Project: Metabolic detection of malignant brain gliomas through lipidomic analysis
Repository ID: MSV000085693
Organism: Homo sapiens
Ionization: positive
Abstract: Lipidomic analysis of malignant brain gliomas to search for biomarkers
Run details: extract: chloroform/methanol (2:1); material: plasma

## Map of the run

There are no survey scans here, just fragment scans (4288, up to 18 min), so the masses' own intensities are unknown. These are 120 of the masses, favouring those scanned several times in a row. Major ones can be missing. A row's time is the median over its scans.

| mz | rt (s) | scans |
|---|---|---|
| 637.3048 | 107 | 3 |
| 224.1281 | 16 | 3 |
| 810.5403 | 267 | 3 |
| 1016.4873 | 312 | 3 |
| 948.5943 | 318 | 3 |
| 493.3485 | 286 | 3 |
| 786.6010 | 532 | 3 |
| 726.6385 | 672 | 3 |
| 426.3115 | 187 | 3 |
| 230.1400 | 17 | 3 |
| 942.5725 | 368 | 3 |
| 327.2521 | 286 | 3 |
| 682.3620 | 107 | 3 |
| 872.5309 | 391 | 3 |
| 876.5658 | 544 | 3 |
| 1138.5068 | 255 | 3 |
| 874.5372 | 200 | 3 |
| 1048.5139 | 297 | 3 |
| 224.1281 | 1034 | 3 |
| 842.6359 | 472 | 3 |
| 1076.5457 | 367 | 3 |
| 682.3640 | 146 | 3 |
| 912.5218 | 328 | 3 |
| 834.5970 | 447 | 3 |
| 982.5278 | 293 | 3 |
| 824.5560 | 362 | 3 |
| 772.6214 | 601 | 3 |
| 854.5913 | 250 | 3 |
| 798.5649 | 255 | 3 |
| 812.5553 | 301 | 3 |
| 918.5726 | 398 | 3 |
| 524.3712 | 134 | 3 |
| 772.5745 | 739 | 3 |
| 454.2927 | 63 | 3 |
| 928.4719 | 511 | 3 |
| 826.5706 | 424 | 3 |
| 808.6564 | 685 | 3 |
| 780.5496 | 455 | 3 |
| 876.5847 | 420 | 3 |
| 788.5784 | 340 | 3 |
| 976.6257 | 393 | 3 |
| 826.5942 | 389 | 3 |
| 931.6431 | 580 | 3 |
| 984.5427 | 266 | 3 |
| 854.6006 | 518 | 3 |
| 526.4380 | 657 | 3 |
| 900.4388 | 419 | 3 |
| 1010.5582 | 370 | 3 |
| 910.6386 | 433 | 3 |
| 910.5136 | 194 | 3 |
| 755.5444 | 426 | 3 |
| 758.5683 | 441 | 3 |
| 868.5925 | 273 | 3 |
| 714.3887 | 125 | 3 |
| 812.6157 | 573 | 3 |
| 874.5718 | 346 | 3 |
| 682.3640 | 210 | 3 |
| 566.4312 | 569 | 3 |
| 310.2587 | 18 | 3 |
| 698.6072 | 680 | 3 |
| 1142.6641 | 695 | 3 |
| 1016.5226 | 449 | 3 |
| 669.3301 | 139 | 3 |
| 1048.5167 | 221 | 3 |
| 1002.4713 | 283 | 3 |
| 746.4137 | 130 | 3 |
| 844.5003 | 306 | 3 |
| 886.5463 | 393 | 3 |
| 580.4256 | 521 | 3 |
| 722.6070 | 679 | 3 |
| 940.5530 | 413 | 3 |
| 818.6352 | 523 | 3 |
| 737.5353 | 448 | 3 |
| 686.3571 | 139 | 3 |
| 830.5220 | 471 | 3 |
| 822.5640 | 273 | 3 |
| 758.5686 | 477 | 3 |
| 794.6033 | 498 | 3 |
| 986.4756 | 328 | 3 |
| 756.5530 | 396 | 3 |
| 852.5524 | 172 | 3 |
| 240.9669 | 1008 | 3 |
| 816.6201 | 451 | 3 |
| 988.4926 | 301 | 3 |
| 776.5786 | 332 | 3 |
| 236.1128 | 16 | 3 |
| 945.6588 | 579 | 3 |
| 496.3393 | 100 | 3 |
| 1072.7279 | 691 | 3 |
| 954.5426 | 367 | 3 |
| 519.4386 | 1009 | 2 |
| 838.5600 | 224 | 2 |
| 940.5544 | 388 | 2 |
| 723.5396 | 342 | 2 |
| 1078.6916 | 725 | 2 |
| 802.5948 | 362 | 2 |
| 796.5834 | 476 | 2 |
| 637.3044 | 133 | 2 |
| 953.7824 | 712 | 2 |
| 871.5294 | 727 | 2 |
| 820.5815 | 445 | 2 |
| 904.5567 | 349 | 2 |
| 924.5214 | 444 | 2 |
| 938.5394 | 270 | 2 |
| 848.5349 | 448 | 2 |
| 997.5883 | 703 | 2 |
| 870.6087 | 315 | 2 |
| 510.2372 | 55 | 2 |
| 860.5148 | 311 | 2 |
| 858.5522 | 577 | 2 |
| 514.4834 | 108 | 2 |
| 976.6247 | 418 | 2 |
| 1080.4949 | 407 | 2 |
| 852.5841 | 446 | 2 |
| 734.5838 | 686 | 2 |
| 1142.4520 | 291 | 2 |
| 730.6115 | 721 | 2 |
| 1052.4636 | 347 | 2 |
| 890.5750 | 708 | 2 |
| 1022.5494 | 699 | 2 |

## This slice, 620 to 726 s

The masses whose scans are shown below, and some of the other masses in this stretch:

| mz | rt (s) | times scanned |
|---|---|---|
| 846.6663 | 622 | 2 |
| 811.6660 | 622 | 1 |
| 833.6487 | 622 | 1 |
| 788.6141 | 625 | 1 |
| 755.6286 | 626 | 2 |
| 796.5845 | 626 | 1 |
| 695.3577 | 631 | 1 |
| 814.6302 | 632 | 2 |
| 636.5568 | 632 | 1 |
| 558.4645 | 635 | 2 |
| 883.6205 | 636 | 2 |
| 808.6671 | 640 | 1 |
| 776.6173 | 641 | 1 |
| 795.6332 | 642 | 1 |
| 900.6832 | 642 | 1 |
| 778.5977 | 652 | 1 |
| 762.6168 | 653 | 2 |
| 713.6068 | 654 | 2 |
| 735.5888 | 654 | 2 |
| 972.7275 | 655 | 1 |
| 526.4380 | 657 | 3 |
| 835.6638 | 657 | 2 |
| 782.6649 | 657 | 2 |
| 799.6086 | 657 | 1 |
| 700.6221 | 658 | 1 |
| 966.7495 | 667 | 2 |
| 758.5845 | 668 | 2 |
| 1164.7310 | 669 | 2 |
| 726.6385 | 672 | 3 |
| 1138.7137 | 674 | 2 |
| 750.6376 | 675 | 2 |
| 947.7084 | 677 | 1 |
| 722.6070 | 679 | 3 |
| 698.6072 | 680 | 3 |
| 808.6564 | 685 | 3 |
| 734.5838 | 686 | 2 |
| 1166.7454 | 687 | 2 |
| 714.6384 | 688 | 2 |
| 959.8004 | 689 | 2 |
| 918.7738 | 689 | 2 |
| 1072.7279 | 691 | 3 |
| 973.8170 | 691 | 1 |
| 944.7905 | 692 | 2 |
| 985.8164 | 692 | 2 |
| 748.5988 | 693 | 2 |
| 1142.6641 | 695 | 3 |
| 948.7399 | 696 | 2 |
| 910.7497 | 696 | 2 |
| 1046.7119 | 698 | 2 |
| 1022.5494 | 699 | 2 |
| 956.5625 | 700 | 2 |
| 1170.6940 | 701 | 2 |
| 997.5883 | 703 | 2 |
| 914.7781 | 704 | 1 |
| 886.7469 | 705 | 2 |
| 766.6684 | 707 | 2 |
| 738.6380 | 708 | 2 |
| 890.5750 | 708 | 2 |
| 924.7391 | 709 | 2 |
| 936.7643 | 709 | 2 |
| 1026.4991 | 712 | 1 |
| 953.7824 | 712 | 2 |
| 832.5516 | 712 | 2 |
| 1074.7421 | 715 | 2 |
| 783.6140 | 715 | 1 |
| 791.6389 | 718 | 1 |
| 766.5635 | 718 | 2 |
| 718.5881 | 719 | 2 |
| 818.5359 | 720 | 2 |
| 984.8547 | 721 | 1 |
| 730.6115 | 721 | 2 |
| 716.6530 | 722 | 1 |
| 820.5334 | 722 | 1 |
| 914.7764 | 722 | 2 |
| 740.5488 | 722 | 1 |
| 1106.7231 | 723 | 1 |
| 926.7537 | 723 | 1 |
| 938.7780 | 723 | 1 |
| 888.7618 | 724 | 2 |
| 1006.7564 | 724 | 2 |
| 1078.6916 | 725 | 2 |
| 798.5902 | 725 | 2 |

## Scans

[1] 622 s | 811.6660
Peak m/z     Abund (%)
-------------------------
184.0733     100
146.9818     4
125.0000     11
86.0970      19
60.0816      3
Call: Probably SM 42:3;O2, C47H91N2O6P, as [M+H]+. Estimated probability 0.78.
Peaks:
  125.0000 C2H6O4P+
  86.0970 C5H12N+

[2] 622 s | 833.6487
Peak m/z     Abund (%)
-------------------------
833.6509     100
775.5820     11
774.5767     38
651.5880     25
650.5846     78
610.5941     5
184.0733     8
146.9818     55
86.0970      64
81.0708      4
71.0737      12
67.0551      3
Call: Appears at about the same time as scan 1, and together they fit one molecule, C47H91N2O6P, as [M+H]+ there and [M+Na]+ here. So this ion is probably C47H91N2NaO6P+.
Peaks:
  833.6509 C47H91N2NaO6P+ (precursor)
  774.5767 C44H82NNaO6P+
  146.9818 C2H5NaO4P+
  86.0970 C5H12N+
  81.0708 C6H9+

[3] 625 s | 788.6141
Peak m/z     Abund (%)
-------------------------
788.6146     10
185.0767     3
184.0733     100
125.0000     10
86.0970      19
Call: Lipid: PC 36:1 (C44H86NO8P, [M+H]+).
Peaks:
  788.6146 C44H87NO8P+ (precursor)
  125.0000 C2H6O4P+
  86.0970 C5H12N+

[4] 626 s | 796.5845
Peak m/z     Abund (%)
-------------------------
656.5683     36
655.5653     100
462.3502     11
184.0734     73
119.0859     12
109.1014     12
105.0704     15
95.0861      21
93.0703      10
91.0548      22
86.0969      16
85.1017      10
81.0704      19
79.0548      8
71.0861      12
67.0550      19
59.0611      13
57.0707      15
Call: The ion is C45H83NO8P+. Estimated probability 1.00.
Peaks:
  655.5653 C43H75O4+
  119.0859 C9H11+
  109.1014 C8H13+
  105.0704 C8H9+
  95.0861 C7H11+
  93.0703 C7H9+
  91.0548 C7H7+
  86.0969 C5H12N+
  85.1017 C6H13+
  81.0704 C6H9+
  79.0548 C6H7+
  71.0861 C5H11+
  67.0550 C5H7+
  57.0707 C4H9+

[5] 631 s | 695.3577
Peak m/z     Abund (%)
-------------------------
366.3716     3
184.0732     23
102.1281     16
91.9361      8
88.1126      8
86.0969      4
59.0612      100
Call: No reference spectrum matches. No confident formula. Fragments with one fitting formula: 102.1281 C6H16N+, 88.1126 C5H14N+, 59.0612 C2H7N2+.

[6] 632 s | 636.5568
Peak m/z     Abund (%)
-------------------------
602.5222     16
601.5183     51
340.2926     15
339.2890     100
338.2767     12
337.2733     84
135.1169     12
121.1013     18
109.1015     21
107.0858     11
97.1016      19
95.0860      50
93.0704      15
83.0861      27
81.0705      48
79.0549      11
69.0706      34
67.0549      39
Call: Lipid: DG 18:1_18:2 (C39H70O5, [M+NH4]+).
Peaks:
  601.5183 C39H69O4+
  339.2890 C21H39O3+
  337.2733 C21H37O3+
  135.1169 C10H15+
  121.1013 C9H13+
  109.1015 C8H13+
  107.0858 C8H11+
  97.1016 C7H13+
  95.0860 C7H11+
  93.0704 C7H9+
  83.0861 C6H11+
  81.0705 C6H9+
  79.0549 C6H7+
  69.0706 C5H9+
  67.0549 C5H7+

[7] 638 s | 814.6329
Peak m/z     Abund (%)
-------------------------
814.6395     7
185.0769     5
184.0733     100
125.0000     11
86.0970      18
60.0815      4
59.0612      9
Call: Lipid: PC 38:2 (C46H88NO8P, [M+H]+).
Peaks:
  814.6395 C46H89NO8P+ (precursor)
  125.0000 C2H6O4P+
  86.0970 C5H12N+

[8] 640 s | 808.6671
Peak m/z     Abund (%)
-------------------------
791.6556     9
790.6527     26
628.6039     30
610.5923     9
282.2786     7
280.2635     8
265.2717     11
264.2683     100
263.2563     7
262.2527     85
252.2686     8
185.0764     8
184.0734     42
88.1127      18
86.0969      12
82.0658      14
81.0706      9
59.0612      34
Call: Fragments are those of a hexosylceramide. Mass fits HexCer 42:3;O2, C48H89NO8, as [M+H]+.
Peaks:
  790.6527 C48H88NO7+
  628.6039 C42H78NO2+
  610.5923 C42H76NO+
  282.2786 C18H36NO+
  280.2635 C18H34NO+
  264.2683 C18H34N+
  262.2527 C18H32N+
  252.2686 C17H34N+
  88.1127 C5H14N+
  82.0658 C5H8N+
  81.0706 C6H9+

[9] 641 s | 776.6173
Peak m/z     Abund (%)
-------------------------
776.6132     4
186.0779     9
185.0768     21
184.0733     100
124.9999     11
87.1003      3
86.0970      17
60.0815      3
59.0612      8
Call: PC 35:0, C43H86NO8P, [M+H]+; phosphatidylcholine by its class-specific fragments.
Peaks:
  776.6132 C43H87NO8P+ (precursor)
  124.9999 C2H6O4P+
  86.0970 C5H12N+

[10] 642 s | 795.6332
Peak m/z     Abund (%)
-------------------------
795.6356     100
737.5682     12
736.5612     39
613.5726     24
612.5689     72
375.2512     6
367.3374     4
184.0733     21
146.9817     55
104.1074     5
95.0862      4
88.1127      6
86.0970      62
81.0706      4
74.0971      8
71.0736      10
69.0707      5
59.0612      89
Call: [M+Na]+ of SM 39:1;O2, C44H89N2O6P. Estimated probability 0.91.
Peaks:
  795.6356 C44H89N2NaO6P+ (precursor)
  736.5612 C41H80NNaO6P+
  367.3374 C27H43+
  146.9817 C2H5NaO4P+
  104.1074 C5H14NO+
  95.0862 C7H11+
  88.1127 C5H14N+
  86.0970 C5H12N+
  81.0706 C6H9+
  74.0971 C4H12N+
  69.0707 C5H9+
  59.0612 C2H7N2+

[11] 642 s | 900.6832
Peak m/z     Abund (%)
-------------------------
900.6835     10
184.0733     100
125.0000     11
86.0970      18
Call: The ion is C54H95NO7P+. Estimated probability 0.93. Class: Glycerophospholipids.
Peaks:
  900.6835 C54H95NO7P+ (precursor)
  125.0000 C2H6O4P+
  86.0970 C5H12N+

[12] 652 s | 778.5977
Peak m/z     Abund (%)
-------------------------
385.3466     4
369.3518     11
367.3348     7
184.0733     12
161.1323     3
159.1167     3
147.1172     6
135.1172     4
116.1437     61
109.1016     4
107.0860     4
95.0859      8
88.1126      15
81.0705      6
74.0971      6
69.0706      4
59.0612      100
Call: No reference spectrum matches. No confident formula. Fragments with one fitting formula: 147.1172 C11H15+, 116.1437 C7H18N+, 95.0859 C7H11+, 88.1126 C5H14N+, 81.0705 C6H9+, 74.0971 C4H12N+, 59.0612 C2H7N2+.

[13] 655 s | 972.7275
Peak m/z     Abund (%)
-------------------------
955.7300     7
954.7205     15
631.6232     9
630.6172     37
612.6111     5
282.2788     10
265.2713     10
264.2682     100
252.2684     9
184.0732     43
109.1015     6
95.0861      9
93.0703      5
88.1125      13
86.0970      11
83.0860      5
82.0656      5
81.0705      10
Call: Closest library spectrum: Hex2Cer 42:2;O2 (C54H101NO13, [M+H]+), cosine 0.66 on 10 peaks; too weak to name it. No confident formula. Mass differences fit H2O to 954.7205. Fragments with one fitting formula: 109.1015 C8H13+, 95.0861 C7H11+, 93.0703 C7H9+, 88.1125 C5H14N+, 86.0970 C5H12N+, 82.0656 C5H8N+, 81.0705 C6H9+.

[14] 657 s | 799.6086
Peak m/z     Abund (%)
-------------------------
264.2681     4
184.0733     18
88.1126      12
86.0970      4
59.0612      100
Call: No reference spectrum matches. No confident formula. Fragments with one fitting formula: 88.1126 C5H14N+, 59.0612 C2H7N2+.

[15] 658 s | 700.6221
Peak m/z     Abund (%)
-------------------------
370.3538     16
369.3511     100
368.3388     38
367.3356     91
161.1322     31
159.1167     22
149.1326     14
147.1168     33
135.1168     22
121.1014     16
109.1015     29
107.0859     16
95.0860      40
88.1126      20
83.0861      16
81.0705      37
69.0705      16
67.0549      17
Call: C45H82NO4+; most likely C45H78O4 as [M+NH4]+. No structure assigned. Estimated probability 0.77.
Peaks:
  369.3511 C27H45+
  367.3356 C27H43+
  161.1322 C12H17+
  159.1167 C12H15+
  149.1326 C11H17+
  147.1168 C11H15+
  135.1168 C10H15+
  121.1014 C9H13+
  109.1015 C8H13+
  107.0859 C8H11+
  95.0860 C7H11+
  83.0861 C6H11+
  81.0705 C6H9+
  69.0705 C5H9+
  67.0549 C5H7+

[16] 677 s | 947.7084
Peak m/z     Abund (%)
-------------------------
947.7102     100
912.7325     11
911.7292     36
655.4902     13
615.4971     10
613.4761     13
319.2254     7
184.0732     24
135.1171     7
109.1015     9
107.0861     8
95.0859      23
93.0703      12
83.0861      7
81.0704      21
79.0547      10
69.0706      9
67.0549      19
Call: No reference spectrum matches. No confident formula. Fragments with one fitting formula: 135.1171 C10H15+, 109.1015 C8H13+, 107.0861 C8H11+, 95.0859 C7H11+, 93.0703 C7H9+, 83.0861 C6H11+, 81.0704 C6H9+, 79.0547 C6H7+, 69.0706 C5H9+, 67.0549 C5H7+.

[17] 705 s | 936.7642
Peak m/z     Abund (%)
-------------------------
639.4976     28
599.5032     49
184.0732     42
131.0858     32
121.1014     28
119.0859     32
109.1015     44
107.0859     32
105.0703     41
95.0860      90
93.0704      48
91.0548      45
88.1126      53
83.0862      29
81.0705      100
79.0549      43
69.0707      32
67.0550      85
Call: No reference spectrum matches. No confident formula. Fragments with one fitting formula: 131.0858 C10H11+, 121.1014 C9H13+, 119.0859 C9H11+, 109.1015 C8H13+, 107.0859 C8H11+, 105.0703 C8H9+, 95.0860 C7H11+, 93.0704 C7H9+, 91.0548 C7H7+, 88.1126 C5H14N+, 83.0862 C6H11+, 81.0705 C6H9+, 79.0549 C6H7+, 69.0707 C5H9+, 67.0550 C5H7+. Possible markers: 91.0548 (benzyl or tropylium).

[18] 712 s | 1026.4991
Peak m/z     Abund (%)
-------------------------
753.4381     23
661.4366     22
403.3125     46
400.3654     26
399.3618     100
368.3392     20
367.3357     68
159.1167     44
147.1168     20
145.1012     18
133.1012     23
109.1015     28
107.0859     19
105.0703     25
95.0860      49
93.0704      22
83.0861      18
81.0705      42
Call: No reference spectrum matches. No confident formula. Fragments with one fitting formula: 159.1167 C12H15+, 147.1168 C11H15+, 145.1012 C11H13+, 133.1012 C10H13+, 109.1015 C8H13+, 107.0859 C8H11+, 105.0703 C8H9+, 95.0860 C7H11+, 93.0704 C7H9+, 83.0861 C6H11+, 81.0705 C6H9+.

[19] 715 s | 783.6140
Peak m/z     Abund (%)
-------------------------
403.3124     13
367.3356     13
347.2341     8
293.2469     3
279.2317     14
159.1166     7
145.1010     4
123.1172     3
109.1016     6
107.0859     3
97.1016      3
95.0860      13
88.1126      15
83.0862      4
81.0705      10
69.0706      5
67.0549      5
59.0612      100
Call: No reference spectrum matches. No confident formula. Fragments with one fitting formula: 159.1166 C12H15+, 109.1016 C8H13+, 95.0860 C7H11+, 88.1126 C5H14N+, 81.0705 C6H9+, 67.0549 C5H7+, 59.0612 C2H7N2+.

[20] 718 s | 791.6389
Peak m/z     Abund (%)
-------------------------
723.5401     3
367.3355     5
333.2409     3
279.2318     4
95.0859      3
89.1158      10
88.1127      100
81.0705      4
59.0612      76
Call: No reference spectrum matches. No confident formula. Fragments with one fitting formula: 88.1127 C5H14N+, 59.0612 C2H7N2+.

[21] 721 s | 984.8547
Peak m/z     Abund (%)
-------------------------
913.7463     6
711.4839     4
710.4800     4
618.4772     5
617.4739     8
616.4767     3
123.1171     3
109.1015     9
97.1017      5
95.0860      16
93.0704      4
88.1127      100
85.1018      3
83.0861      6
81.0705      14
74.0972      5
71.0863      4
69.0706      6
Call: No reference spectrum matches. No confident formula. Fragments with one fitting formula: 109.1015 C8H13+, 95.0860 C7H11+, 88.1127 C5H14N+, 83.0861 C6H11+, 81.0705 C6H9+, 69.0706 C5H9+.

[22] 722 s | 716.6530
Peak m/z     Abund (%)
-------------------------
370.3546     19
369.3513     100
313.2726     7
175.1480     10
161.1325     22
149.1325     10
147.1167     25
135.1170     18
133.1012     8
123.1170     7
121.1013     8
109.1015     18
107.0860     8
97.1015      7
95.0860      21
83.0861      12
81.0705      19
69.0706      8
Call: Tentatively CCCCCCCCCCCCCCCC(=O)OC(CO)COC1CCC2(C)C(=CCC3C2CCC2(C)C(C(C)CCCC(C)C)CCC32)C1 or a related isomer (C46H82O4, [M+NH4]+). Estimated probability 0.51. Class: Steroids and steroid derivatives.
Peaks:
  369.3513 C27H45+
  313.2726 C19H37O3+
  175.1480 C13H19+
  161.1325 C12H17+
  149.1325 C11H17+
  147.1167 C11H15+
  135.1170 C10H15+
  133.1012 C10H13+
  123.1170 C9H15+
  121.1013 C9H13+
  109.1015 C8H13+
  107.0860 C8H11+
  97.1015 C7H13+
  95.0860 C7H11+
  83.0861 C6H11+
  81.0705 C6H9+
  69.0706 C5H9+
Candidates for C46H82O4 [M+NH4]+, with the chance of each:
  0.36 CCCCCCCCCCCCCCCC(=O)OC(CO)COC1CCC2(C)C(=CCC3C2CCC2(C)C(C(C)CCCC(C)C)CCC32)C1
  0.03 CCCCCCCCCCCCCCCC(=O)OCC(O)COC1CCC2(C)C(=CCC3C2CCC2(C)C(C(C)CCCC(C)C)CCC32)C1 (in silico)
  0.61 none of these

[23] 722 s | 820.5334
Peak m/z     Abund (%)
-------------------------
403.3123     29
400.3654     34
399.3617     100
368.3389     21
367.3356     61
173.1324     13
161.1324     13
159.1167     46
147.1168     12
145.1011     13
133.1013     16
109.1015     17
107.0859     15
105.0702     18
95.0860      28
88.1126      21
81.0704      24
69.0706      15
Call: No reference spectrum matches. No confident formula. Fragments with one fitting formula: 161.1324 C12H17+, 159.1167 C12H15+, 147.1168 C11H15+, 145.1011 C11H13+, 133.1013 C10H13+, 109.1015 C8H13+, 107.0859 C8H11+, 105.0702 C8H9+, 95.0860 C7H11+, 88.1126 C5H14N+, 81.0704 C6H9+, 69.0706 C5H9+.

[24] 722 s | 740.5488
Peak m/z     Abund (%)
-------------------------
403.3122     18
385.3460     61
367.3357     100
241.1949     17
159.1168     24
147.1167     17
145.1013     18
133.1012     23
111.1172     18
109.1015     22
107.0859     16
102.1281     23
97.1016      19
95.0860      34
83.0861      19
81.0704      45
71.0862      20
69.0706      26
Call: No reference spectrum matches. Formula candidates: C38H78NO12+, score 0.30; C45H74NO7+, score 0.09. Fragments with one fitting formula: 159.1168 C12H15+, 147.1167 C11H15+, 145.1013 C11H13+, 133.1012 C10H13+, 111.1172 C8H15+, 109.1015 C8H13+, 107.0859 C8H11+, 102.1281 C6H16N+, 97.1016 C7H13+, 95.0860 C7H11+, 83.0861 C6H11+, 81.0704 C6H9+, 71.0862 C5H11+, 69.0706 C5H9+.

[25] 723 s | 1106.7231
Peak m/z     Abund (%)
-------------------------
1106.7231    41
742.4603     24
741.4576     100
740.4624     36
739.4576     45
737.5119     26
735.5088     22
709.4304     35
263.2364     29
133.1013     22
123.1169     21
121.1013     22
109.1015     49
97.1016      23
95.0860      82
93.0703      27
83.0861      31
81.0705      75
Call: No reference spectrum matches. No confident formula. Fragments with one fitting formula: 133.1013 C10H13+, 123.1169 C9H15+, 121.1013 C9H13+, 109.1015 C8H13+, 97.1016 C7H13+, 95.0860 C7H11+, 93.0703 C7H9+, 83.0861 C6H11+, 81.0705 C6H9+.

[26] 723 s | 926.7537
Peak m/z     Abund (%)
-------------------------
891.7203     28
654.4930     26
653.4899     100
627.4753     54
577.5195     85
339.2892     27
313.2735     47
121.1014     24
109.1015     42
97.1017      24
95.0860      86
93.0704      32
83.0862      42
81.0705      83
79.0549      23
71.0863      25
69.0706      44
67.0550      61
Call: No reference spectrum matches. No confident formula. Mass differences fit H2O + NH3 to 891.7203. Fragments with one fitting formula: 121.1014 C9H13+, 109.1015 C8H13+, 97.1017 C7H13+, 95.0860 C7H11+, 93.0704 C7H9+, 83.0862 C6H11+, 81.0705 C6H9+, 79.0549 C6H7+, 71.0863 C5H11+, 69.0706 C5H9+, 67.0550 C5H7+.

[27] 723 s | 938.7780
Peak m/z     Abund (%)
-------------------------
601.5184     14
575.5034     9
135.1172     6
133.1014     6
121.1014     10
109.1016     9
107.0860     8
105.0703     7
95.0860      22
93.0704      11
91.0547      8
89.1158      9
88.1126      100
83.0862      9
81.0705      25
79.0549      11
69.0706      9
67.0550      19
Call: Tentative composition C59H104NO7+. This ion alone may not settle the call. Estimated probability 0.65.
Peaks:
  601.5184 C39H69O4+
  575.5034 C37H67O4+
  135.1172 C10H15+
  133.1014 C10H13+
  121.1014 C9H13+
  109.1016 C8H13+
  107.0860 C8H11+
  105.0703 C8H9+
  95.0860 C7H11+
  93.0704 C7H9+
  91.0547 C7H7+
  88.1126 C5H14N+
  83.0862 C6H11+
  81.0705 C6H9+
  79.0549 C6H7+
  69.0706 C5H9+
  67.0550 C5H7+

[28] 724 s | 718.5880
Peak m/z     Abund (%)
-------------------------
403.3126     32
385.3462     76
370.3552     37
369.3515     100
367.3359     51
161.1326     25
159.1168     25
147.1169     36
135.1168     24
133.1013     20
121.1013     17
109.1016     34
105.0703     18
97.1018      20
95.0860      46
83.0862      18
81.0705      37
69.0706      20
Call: Tentative composition C45H81ClNO3+. Estimated probability 0.53.
Peaks:
  403.3126 C27H44Cl+
  385.3462 C27H45O+
  369.3515 C27H45+
  367.3359 C27H43+
  161.1326 C12H17+
  159.1168 C12H15+
  147.1169 C11H15+
  135.1168 C10H15+
  133.1013 C10H13+
  121.1013 C9H13+
  109.1016 C8H13+
  105.0703 C8H9+
  97.1018 C7H13+
  95.0860 C7H11+
  83.0862 C6H11+
  81.0705 C6H9+
  69.0706 C5H9+

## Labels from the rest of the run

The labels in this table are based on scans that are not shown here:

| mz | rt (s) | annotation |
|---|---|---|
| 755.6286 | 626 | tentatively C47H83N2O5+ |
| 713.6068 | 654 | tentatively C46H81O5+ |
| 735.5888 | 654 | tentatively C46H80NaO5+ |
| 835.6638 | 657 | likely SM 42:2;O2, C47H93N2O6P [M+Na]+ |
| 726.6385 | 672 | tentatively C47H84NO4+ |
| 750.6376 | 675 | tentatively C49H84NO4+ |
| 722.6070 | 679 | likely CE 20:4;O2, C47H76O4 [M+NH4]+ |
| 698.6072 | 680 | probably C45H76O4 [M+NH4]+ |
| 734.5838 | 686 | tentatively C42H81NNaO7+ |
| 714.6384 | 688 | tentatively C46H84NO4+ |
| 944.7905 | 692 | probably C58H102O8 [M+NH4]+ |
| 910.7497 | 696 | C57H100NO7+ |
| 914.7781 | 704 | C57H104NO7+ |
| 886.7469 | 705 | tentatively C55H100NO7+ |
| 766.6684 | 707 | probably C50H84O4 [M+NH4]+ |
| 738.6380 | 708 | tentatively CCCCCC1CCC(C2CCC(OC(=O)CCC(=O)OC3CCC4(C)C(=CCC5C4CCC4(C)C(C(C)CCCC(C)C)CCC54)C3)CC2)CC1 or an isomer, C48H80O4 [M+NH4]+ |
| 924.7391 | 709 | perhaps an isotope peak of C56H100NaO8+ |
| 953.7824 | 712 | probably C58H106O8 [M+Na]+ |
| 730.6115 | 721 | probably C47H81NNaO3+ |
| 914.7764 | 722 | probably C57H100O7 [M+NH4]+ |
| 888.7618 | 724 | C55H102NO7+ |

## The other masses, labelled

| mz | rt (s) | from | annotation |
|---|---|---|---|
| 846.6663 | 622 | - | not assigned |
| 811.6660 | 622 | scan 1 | likely SM 42:3;O2, C47H91N2O6P [M+H]+ |
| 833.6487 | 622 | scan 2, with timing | probably [M+Na]+ of the molecule that gives 811.6660 (likely SM 42:3;O2) |
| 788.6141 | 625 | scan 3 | PC 36:1, C44H86NO8P [M+H]+ |
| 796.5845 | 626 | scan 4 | C45H83NO8P+ |
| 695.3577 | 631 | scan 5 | not assigned |
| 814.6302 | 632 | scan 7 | PC 38:2, C46H88NO8P [M+H]+ |
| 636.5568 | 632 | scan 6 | DG 18:1_18:2, C39H70O5 [M+NH4]+ |
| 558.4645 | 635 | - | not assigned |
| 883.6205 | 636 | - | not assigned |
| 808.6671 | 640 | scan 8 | HexCer 42:3;O2, C48H89NO8 [M+H]+ |
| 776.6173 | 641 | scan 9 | PC 35:0, C43H86NO8P [M+H]+ |
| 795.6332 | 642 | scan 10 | SM 39:1;O2, C44H89N2O6P [M+Na]+ |
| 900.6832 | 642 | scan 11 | C54H95NO7P+ |
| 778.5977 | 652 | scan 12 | not assigned |
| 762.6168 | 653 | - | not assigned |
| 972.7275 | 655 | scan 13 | not assigned |
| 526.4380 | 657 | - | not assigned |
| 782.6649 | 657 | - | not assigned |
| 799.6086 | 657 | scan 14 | not assigned |
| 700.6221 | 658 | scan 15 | probably C45H78O4 [M+NH4]+ |
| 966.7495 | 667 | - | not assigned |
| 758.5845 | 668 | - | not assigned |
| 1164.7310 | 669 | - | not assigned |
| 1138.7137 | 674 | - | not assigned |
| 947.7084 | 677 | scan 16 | not assigned |
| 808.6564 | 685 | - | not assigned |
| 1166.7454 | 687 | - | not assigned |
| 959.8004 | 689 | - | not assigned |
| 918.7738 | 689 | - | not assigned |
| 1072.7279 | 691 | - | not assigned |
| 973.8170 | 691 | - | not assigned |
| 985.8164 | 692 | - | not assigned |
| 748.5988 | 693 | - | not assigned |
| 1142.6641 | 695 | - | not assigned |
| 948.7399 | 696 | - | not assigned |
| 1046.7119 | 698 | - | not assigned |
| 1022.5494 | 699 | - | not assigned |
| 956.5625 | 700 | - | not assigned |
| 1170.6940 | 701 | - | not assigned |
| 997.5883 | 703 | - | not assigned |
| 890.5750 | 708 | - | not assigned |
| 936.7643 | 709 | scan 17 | not assigned |
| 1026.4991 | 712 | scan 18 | not assigned |
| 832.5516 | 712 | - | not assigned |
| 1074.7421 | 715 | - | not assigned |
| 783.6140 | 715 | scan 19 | not assigned |
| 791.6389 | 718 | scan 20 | not assigned |
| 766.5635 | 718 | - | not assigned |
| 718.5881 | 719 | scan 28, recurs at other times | tentatively C45H81ClNO3+ (perhaps background, or a peak's tail) |
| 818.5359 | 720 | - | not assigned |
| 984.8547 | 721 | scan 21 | not assigned |
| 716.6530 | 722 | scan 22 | tentatively CCCCCCCCCCCCCCCC(=O)OC(CO)COC1CCC2(C)C(=CCC3C2CCC2(C)C(C(C)CCCC(C)C)CCC32)C1 or an isomer, C46H82O4 [M+NH4]+ |
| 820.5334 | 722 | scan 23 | not assigned |
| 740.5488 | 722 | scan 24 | not assigned |
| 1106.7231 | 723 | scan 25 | not assigned |
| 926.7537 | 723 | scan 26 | not assigned |
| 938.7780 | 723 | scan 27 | tentatively C59H104NO7+ |
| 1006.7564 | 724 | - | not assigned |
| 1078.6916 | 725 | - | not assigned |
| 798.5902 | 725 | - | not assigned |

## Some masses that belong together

- At 622 s, 2 masses probably come from one molecule, likely SM 42:3;O2 (C47H91N2O6P): 811.6660 [M+H]+ and 833.6487 [M+Na]+.